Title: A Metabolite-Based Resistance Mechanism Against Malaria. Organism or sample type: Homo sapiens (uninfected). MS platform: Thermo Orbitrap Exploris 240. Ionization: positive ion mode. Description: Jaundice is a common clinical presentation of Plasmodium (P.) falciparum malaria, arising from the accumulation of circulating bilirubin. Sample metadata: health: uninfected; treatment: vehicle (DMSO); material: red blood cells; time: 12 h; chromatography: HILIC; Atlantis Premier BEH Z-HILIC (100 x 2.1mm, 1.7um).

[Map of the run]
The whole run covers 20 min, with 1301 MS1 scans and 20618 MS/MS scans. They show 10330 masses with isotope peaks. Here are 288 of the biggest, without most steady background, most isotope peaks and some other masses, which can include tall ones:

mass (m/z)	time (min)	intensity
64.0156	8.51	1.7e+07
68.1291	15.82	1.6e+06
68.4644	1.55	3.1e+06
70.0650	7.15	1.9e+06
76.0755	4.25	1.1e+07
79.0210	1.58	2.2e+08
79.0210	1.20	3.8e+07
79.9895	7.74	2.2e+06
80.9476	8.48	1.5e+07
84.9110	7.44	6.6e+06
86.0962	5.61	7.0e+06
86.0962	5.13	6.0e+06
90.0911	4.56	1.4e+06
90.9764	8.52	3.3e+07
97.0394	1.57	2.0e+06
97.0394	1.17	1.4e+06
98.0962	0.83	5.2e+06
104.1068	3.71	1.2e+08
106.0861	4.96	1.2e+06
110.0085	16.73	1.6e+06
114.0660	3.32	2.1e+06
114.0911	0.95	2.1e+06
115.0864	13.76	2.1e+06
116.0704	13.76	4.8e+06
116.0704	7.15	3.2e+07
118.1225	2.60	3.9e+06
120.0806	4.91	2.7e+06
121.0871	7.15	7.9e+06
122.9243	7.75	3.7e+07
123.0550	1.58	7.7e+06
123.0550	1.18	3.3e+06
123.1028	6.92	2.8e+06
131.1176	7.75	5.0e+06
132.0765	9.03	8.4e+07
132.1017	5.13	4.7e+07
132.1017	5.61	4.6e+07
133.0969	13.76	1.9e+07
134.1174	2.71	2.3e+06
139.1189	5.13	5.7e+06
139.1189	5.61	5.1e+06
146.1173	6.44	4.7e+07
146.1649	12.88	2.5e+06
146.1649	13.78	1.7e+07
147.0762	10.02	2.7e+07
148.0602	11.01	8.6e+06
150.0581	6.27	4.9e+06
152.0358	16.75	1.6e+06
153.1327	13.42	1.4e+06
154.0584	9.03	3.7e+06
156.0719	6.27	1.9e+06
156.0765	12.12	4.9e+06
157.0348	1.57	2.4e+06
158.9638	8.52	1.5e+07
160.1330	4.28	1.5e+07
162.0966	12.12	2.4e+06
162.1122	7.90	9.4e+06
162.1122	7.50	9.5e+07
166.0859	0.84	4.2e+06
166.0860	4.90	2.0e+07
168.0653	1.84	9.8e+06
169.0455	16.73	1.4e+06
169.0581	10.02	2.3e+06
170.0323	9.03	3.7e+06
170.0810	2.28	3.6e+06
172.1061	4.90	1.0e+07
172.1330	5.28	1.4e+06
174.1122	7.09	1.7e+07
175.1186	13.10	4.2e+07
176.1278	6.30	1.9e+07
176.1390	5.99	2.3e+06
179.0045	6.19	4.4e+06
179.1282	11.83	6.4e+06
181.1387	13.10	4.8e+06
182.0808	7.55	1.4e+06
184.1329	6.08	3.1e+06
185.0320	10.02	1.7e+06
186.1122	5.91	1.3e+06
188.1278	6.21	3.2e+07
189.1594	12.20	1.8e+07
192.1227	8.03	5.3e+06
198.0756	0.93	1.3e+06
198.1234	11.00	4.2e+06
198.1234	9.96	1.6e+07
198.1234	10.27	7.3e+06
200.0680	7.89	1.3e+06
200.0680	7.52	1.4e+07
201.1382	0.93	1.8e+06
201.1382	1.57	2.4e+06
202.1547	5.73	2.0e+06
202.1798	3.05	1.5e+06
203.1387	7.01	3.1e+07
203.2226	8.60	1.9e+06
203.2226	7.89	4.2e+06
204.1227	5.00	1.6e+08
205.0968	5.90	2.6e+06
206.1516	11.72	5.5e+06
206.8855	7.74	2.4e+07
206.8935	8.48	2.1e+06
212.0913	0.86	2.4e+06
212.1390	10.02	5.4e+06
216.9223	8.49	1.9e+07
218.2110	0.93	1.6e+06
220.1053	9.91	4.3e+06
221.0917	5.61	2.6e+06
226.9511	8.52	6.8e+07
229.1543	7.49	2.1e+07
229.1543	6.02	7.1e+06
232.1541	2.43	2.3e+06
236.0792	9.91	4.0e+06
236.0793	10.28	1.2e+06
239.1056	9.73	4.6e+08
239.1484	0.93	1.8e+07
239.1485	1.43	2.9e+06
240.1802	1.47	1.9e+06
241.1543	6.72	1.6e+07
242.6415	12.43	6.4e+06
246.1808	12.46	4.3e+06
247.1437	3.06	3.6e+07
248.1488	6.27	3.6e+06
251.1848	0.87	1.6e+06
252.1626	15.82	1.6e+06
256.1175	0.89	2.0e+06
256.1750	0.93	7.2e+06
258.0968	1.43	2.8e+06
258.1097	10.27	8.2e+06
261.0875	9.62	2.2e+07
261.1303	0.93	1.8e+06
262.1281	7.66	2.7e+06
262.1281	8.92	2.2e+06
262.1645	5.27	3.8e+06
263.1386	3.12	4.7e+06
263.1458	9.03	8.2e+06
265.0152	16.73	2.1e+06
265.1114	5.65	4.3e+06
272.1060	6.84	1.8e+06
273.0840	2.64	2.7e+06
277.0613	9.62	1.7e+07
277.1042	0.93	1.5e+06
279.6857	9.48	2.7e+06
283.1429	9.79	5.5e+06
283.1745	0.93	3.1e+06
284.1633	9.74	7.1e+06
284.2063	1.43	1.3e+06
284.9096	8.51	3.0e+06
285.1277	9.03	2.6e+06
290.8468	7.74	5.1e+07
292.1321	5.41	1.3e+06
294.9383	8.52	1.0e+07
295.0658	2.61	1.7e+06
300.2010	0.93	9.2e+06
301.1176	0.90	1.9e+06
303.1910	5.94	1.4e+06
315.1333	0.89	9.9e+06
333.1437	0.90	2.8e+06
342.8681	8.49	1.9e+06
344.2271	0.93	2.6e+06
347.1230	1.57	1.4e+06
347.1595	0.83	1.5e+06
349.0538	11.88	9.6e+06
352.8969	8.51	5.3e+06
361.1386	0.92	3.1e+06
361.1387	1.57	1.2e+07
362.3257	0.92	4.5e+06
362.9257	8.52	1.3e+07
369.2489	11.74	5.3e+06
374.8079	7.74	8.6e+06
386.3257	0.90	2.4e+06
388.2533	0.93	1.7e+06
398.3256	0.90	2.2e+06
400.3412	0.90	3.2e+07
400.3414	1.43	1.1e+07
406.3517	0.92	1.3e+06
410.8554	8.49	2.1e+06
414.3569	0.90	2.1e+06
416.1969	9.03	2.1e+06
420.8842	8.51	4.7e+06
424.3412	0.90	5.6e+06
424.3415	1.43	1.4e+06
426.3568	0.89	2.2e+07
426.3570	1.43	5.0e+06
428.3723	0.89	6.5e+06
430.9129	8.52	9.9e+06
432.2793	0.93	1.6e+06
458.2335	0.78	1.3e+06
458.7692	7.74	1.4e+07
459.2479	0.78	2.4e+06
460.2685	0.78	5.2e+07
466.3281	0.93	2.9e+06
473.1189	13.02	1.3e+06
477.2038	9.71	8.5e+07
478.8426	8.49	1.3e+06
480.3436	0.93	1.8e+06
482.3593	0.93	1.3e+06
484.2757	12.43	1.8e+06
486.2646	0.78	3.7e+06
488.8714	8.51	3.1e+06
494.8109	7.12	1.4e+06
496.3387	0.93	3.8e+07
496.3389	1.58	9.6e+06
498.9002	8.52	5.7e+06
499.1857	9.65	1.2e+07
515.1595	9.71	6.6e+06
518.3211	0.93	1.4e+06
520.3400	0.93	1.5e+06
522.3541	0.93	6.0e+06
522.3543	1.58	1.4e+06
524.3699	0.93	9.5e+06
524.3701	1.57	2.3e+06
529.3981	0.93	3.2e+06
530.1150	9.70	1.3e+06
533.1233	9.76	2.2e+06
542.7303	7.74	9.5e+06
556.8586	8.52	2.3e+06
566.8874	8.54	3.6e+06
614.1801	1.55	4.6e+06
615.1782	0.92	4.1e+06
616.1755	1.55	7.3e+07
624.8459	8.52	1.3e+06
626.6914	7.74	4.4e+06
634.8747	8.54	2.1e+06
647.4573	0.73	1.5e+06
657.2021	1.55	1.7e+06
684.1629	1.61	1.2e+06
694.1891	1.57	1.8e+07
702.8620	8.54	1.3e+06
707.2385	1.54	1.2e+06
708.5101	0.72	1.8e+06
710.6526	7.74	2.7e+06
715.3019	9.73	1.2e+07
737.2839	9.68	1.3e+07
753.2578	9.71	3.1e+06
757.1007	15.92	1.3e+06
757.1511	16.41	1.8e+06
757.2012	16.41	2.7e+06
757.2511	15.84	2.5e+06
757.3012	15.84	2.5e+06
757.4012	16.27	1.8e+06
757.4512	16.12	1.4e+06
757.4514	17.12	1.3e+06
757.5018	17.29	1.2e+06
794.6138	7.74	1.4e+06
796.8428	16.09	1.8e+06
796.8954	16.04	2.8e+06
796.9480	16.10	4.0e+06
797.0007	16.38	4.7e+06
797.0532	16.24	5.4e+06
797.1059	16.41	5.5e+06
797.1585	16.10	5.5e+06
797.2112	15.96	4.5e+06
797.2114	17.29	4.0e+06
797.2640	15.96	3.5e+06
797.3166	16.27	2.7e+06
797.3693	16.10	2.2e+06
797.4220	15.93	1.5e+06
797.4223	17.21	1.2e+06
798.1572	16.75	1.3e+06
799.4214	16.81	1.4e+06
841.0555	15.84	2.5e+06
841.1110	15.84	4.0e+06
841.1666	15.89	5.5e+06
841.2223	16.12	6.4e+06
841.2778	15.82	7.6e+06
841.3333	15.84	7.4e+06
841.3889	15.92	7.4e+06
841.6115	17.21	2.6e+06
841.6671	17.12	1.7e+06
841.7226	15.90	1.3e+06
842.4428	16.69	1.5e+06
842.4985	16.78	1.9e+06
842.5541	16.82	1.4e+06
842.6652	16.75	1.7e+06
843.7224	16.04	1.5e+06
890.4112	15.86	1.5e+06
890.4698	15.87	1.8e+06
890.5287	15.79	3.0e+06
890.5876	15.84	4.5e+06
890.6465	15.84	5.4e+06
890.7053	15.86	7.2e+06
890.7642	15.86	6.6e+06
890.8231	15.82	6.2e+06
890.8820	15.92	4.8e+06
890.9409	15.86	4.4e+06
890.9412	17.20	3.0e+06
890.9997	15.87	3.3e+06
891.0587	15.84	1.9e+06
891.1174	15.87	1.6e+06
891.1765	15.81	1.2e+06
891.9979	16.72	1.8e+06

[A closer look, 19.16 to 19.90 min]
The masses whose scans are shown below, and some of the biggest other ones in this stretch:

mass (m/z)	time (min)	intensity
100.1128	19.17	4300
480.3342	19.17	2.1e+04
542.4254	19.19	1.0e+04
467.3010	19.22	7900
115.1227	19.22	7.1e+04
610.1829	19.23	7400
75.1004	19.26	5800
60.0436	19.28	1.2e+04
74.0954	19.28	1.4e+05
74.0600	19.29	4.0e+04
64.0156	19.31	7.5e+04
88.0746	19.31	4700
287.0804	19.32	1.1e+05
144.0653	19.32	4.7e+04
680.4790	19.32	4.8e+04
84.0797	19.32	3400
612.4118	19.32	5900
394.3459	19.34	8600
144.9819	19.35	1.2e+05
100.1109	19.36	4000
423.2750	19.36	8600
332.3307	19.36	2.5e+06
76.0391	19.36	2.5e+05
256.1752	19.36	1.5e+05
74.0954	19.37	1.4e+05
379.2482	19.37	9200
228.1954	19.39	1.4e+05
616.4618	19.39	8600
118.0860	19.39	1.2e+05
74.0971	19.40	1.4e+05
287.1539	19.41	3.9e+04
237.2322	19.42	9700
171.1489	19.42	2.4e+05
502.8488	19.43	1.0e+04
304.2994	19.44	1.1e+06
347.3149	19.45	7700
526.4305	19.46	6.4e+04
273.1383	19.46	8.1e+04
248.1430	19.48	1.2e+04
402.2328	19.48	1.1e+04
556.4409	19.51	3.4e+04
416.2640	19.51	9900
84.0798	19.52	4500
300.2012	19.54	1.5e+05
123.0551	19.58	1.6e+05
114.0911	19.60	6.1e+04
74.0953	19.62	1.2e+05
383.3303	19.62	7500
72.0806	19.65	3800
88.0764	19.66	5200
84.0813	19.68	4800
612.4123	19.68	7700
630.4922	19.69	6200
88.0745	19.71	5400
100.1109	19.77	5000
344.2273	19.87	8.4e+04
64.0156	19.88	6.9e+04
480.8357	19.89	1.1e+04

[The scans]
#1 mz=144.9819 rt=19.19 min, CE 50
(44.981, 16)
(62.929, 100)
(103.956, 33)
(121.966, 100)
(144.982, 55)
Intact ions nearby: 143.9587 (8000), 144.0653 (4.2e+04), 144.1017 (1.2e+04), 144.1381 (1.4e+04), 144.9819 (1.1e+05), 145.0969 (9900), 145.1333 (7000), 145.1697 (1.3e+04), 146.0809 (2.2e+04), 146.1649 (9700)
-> Likely inorganic or metal-containing ion. Confidence 0.65.

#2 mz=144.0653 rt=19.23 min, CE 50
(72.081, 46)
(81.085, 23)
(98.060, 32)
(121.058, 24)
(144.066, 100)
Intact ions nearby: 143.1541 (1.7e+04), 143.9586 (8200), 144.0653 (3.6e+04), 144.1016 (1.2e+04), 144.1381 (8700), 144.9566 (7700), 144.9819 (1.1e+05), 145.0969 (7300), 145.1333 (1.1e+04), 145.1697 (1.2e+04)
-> Ion C6H10NO3+, likely [M+H]+ of C6H9NO3; structure open. Confidence 0.83.
Annotated peaks: 144.066 C6H10NO3+ (precursor) | 98.060 C5H8NO+ (CH2O2 lost) | 72.081 C4H10N+ (C2O3 lost)
Structure candidates for C6H9NO3 [M+H]+, most likely first: Trimethadione, CN1C(=O)OC(C)(C)C1=O (34%) | none of these (66%)

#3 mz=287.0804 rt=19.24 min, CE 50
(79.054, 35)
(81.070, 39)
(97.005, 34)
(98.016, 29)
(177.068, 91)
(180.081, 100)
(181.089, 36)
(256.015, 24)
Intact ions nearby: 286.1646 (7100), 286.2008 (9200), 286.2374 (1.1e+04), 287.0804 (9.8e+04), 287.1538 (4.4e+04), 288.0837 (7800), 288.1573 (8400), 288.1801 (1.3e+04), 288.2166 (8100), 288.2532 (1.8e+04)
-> Tentative composition C9H21O6P2+. Confidence 0.70.
Annotated peaks: 177.068 C7H14O3P+ (C2H7O3P lost) | 97.005 CH6O3P+ (C8H15O3P lost) | 81.070 C6H9+ | 79.054 C6H7+
Structure candidates for C9H20O6P2 [M+H]+, most likely first: CCC1(COP(C)(=O)OC)COP(C)(=O)OC1 (26%) | none of these (74%)

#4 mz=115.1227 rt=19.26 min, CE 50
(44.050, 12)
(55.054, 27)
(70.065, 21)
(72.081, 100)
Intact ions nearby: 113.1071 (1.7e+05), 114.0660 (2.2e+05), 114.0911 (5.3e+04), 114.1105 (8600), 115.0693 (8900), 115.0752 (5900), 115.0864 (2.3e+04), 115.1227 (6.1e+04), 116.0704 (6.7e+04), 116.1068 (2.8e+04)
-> Ion C6H15N2+, likely [M+H]+ of C6H14N2; structure open. Confidence 0.74.
Annotated peaks: 72.081 C4H10N+ (C2H5N lost) | 70.065 C4H8N+ (C2H7N lost) | 55.054 C4H7+ (C2H8N2 lost) | 44.050 C2H6N+ (C4H9N lost)
Structure candidates for C6H14N2 [M+H]+, most likely first: 2,4,5-trimethylimidazolidine, CC1NC(C)C(C)N1 (5%) | 2-methyl-1,3-diazepane, CC1NCCCCN1 (4%) | N'-ethenylbutane-1,4-diamine, C=CNCCCCN (4%) | 2-(aziridin-1-yl)-2-methylpropan-1-amine, CC(C)(CN)N1CC1 (3%) | none of these (84%)

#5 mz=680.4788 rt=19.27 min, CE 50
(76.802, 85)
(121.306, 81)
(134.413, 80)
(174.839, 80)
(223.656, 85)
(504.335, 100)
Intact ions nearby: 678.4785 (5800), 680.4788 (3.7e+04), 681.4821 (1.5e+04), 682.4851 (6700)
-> Tentative composition C42H67NO4P+. This ion alone may not settle the call. Much of the strong signal is not assigned to this ion.

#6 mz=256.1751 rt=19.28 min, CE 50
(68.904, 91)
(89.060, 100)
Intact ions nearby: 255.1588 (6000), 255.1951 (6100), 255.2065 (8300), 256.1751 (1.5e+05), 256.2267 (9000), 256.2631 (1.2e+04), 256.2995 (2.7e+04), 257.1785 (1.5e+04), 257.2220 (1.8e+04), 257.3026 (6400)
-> Ion formula C10H26NO6+; adduct and structure open. This ion alone may not settle the call. Confidence 0.96.
Annotated peaks: 89.060 C4H9O2+

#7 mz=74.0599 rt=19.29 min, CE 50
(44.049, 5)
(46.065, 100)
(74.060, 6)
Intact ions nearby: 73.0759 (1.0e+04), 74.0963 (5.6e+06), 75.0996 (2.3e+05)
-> Ion C3H8NO+, likely [M+H]+ of C3H7NO; structure open. Confidence 0.99. The spectrum may be mixed.
Annotated peaks: 74.060 C3H8NO+ (precursor) | 46.065 C2H8N+ (CO lost) | 44.049 C2H6N+ (CH2O lost)
Structure candidates for C3H7NO [M+H]+, most likely first: Dimethylformamide, CN(C)C=O (41%) | N-Methylacetamide, CNC(C)=O (3%) | none of these (56%)

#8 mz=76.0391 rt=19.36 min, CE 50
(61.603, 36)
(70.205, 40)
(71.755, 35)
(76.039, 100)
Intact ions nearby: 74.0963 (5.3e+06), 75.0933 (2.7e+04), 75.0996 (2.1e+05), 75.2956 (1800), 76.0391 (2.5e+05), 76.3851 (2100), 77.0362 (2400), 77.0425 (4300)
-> Ion formula C2H6NO2+; adduct and structure open. May be an in-source fragment. Much of the strong signal is not assigned to this ion.

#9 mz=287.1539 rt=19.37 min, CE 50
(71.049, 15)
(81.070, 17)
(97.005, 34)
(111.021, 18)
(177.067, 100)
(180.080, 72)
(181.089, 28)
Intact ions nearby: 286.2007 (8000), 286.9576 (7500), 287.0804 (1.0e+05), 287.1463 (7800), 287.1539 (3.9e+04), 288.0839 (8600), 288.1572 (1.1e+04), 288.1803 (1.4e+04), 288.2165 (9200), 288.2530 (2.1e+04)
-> Low-mass fragments fit 81.070 C6H9+, 71.049 C4H7O+. The spectrum may be mixed.

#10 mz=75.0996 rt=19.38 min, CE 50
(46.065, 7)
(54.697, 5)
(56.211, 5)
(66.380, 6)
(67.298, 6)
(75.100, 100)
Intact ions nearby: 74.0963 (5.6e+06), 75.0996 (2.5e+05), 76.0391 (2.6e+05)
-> Ion formula C4H12N+; adduct and structure open. What was isolated is the M+1 isotope of that ion.

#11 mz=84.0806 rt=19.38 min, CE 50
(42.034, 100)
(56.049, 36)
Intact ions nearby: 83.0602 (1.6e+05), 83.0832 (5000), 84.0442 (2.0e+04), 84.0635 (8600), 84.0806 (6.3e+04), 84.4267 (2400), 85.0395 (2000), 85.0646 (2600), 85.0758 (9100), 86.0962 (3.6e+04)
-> Ion formula C5H10N+; adduct and structure open. May be an in-source fragment. Confidence 0.99.
Annotated peaks: 56.049 C3H6N+ (C2H4 lost) | 42.034 C2H4N+ (C3H6 lost)

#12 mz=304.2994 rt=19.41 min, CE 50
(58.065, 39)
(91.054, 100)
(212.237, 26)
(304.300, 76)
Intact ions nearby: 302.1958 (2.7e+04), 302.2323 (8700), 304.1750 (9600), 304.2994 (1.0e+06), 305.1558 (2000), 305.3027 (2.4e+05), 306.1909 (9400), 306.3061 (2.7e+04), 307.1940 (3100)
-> Benzododecinium, CCCCCCCCCCCC[N+](C)(C)Cc1ccccc1 or a close isomer (C21H38N, [M]+). Confidence 0.97.
Annotated peaks: 304.300 C21H38N+ (precursor) | 212.237 C14H30N+ (C7H8 lost) | 91.054 C7H7+ | 58.065 C3H8N+

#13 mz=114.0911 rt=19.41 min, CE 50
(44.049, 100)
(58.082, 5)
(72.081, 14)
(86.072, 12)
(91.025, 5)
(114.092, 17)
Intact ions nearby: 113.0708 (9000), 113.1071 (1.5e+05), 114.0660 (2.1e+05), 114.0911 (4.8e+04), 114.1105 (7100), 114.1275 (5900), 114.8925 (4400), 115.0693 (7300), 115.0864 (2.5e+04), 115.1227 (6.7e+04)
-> Ion formula C6H12NO+; adduct and structure open. Confidence 0.99.
Annotated peaks: 114.092 C6H12NO+ (precursor) | 72.081 C4H10N+ (C2H2O lost) | 44.049 C2H6N+ (C4H6O lost)

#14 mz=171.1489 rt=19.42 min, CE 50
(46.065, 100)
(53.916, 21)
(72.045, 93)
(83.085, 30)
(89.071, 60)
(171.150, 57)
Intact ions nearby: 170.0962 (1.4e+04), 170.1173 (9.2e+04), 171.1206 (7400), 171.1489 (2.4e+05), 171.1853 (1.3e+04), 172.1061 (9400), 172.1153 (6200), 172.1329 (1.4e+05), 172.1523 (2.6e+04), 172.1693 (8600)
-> C9H18N2O, seen as [M+H]+; assigned to 3-Cyclohexyl-1,1-dimethylurea, CN(C)C(=O)NC1CCCCC1. Confidence 0.91. Likely class: Organic carbonic acids and derivatives.
Annotated peaks: 171.150 C9H19N2O+ (precursor) | 89.071 C3H9N2O+ (C6H10 lost) | 83.085 C6H11+ (piece *C1CCCCC1) | 72.045 C3H6NO+ (C6H13N lost) | 46.065 C2H8N+ (C7H11NO lost)
Structure candidates for C9H18N2O [M+H]+, most likely first: 3-Cyclohexyl-1,1-dimethylurea, CN(C)C(=O)NC1CCCCC1 (91%) | none of these (9%)

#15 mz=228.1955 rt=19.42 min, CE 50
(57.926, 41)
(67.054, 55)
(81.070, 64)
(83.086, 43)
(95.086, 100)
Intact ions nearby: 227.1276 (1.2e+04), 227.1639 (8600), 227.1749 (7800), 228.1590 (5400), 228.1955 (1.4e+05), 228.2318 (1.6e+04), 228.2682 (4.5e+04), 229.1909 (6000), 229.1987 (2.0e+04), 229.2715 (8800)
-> Ion formula C13H26NO2+; adduct and structure open. Confidence 1.00.
Annotated peaks: 95.086 C7H11+ (C6H15NO2 lost) | 83.086 C6H11+ (C7H15NO2 lost) | 81.070 C6H9+ (C7H17NO2 lost) | 67.054 C5H7+ (C8H19NO2 lost)

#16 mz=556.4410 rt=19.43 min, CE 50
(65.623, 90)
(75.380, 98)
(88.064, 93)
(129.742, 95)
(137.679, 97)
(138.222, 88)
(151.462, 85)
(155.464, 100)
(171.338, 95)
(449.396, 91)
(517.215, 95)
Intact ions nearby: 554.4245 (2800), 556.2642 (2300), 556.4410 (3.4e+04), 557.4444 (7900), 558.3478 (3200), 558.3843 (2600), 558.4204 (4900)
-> Tentative composition C28H62NO9+. A better scan would help confirm this. Much of the strong signal is not assigned to this ion.

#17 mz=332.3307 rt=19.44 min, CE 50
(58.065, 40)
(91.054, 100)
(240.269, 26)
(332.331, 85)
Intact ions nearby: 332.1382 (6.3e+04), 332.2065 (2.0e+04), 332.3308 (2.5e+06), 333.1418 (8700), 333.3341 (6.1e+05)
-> Benzyl-dimethyl-tetradecylammonium, CCCCCCCCCCCCCC[N+](C)(C)Cc1ccccc1 or a close isomer (C23H42N, [M]+). Confidence 0.97. Likely class: Benzene and substituted derivatives.
Annotated peaks: 332.331 C23H42N+ (precursor) | 240.269 C16H34N+ (C7H8 lost) | 91.054 C7H7+ | 58.065 C3H8N+

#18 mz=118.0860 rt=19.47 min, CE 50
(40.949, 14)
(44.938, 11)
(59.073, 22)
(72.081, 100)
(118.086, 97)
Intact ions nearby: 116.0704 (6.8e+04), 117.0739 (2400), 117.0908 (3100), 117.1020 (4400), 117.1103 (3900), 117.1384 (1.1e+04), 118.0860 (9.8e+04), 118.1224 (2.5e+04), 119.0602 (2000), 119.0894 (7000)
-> Ion formula C5H12NO2+; adduct and structure open. Confidence 1.00.
Annotated peaks: 118.086 C5H12NO2+ (precursor) | 72.081 C4H10N+ (CH2O2 lost)

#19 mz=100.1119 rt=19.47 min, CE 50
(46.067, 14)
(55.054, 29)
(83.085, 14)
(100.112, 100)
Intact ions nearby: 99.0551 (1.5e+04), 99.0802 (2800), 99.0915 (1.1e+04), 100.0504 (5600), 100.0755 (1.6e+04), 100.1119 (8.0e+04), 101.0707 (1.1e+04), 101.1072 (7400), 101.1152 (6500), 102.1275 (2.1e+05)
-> Ion formula C6H14N+; adduct and structure open. Confidence 1.00.
Annotated peaks: 100.112 C6H14N+ (precursor) | 83.085 C6H11+ (NH3 lost) | 55.054 C4H7+ (C2H7N lost)

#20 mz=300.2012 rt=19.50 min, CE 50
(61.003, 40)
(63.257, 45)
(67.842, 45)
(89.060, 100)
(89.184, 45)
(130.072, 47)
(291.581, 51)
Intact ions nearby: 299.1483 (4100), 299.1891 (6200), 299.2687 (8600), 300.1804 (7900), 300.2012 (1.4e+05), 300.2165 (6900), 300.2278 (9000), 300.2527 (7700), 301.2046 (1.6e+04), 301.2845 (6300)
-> Ion formula C12H30NO7+; adduct and structure open. This ion alone may not settle the call. Much of the strong signal is not assigned to this ion.

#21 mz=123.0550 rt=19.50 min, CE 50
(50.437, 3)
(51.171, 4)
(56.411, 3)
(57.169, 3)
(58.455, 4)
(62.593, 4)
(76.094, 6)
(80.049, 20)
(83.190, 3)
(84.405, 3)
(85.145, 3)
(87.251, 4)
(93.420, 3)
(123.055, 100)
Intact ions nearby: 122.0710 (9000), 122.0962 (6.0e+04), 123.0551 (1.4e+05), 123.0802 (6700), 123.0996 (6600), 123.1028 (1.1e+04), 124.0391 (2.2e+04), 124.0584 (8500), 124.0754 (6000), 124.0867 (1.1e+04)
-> Ion formula C6H7N2O+; adduct and structure open. A better scan would help confirm this.

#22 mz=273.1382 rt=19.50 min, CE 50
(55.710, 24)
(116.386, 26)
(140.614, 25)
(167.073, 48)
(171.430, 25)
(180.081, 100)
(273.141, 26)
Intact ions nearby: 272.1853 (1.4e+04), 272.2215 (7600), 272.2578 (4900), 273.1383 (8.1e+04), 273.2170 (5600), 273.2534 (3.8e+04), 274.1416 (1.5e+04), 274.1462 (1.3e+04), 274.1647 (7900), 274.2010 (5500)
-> Ion C19H17N2+, likely [M+H]+ of C19H16N2; structure open. Confidence 0.88.
Annotated peaks: 273.141 C19H17N2+ (precursor) | 180.081 C13H10N+ (C6H7N lost) | 167.073 C12H9N+•

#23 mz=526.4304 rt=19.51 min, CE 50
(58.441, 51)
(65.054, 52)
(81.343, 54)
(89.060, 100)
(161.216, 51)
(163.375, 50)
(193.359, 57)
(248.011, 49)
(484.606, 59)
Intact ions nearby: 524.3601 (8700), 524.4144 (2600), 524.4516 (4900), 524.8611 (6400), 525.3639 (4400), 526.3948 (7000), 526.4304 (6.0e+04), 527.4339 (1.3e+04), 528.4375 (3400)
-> Tentative composition C27H60NO8+. A better scan would help confirm this. Much of the strong signal is not assigned to this ion.

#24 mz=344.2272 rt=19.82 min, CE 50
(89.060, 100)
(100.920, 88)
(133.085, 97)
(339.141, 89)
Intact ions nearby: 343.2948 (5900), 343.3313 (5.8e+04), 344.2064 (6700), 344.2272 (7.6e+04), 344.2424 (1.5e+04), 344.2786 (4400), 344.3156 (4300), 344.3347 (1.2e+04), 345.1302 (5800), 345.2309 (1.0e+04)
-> C14H30O8, seen as [M+NH4]+; assigned to heptaethylene glycol, OCCOCCOCCOCCOCCOCCOCCO. Confidence 0.93.
Annotated peaks: 133.085 C6H13O3+ (piece *CCOCCOCCO) | 89.060 C4H9O2+ (piece *CCOCCO)
Structure candidates for C14H30O8 [M+NH4]+, most likely first: heptaethylene glycol, OCCOCCOCCOCCOCCOCCOCCO (93%) | none of these (7%)

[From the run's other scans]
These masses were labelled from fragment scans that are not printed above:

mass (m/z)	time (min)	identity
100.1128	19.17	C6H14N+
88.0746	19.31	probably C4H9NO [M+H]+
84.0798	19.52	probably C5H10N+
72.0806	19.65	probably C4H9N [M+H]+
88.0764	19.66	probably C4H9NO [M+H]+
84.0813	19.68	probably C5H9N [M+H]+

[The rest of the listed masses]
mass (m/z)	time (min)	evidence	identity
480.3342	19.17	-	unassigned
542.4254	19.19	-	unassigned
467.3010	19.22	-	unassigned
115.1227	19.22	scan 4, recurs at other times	probably C6H14N2 [M+H]+ (perhaps background, or a peak's tail)
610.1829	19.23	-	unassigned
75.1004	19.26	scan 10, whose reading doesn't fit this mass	unassigned
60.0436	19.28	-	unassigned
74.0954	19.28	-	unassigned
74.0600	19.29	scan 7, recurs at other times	probably C3H7NO [M+H]+ (the spectrum may be mixed) (perhaps background, or a peak's tail)
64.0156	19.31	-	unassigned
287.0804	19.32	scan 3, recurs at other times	tentatively C9H21O6P2+ (perhaps background, or a peak's tail)
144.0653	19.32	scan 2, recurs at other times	probably C6H9NO3 [M+H]+ (perhaps background, or a peak's tail)
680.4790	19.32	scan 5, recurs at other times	tentatively C42H67NO4P+ (the spectrum may be mixed) (perhaps background, or a peak's tail)
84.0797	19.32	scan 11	C5H10N+
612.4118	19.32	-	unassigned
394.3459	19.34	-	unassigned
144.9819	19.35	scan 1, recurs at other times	probably an inorganic or metal-containing ion (perhaps background, or a peak's tail)
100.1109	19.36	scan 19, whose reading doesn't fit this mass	unassigned
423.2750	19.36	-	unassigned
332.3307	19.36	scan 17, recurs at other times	Benzyl-dimethyl-tetradecylammonium or an isomer, C23H42N [M]+, usually a lab contaminant (perhaps background, or a peak's tail)
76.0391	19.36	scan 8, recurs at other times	probably C2H6NO2+ (the spectrum may be mixed) (perhaps background, or a peak's tail)
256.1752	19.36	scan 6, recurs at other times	probably C10H26NO6+ (perhaps background, or a peak's tail)
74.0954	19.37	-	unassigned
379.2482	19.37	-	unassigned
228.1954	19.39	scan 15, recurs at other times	C13H26NO2+ (perhaps background, or a peak's tail)
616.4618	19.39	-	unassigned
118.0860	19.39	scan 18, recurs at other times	C5H12NO2+ (perhaps background, or a peak's tail)
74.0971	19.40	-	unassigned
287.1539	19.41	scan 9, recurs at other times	unassigned (perhaps background, or a peak's tail)
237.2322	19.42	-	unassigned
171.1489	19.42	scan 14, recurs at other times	3-Cyclohexyl-1,1-dimethylurea, C9H18N2O [M+H]+ (perhaps background, or a peak's tail)
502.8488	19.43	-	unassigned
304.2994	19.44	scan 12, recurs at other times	Benzododecinium or an isomer, C21H38N [M]+, usually a lab contaminant (perhaps background, or a peak's tail)
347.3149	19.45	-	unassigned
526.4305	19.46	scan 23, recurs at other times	tentatively C27H60NO8+ (the spectrum may be mixed) (perhaps background, or a peak's tail)
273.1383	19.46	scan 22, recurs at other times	probably C19H16N2 [M+H]+ (perhaps background, or a peak's tail)
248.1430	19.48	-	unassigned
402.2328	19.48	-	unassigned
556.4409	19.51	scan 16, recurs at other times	tentatively C28H62NO9+ (the spectrum may be mixed) (perhaps background, or a peak's tail)
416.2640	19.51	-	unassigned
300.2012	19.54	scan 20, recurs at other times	probably C12H30NO7+ (the spectrum may be mixed) (perhaps background, or a peak's tail)
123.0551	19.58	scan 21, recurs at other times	probably C6H7N2O+ (perhaps background, or a peak's tail)
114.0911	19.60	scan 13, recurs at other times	C6H12NO+ (perhaps background, or a peak's tail)
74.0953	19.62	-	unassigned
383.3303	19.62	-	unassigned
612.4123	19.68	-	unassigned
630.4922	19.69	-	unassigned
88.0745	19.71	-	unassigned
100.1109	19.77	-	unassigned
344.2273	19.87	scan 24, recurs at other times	heptaethylene glycol, C14H30O8 [M+NH4]+, usually a lab contaminant (perhaps background, or a peak's tail)
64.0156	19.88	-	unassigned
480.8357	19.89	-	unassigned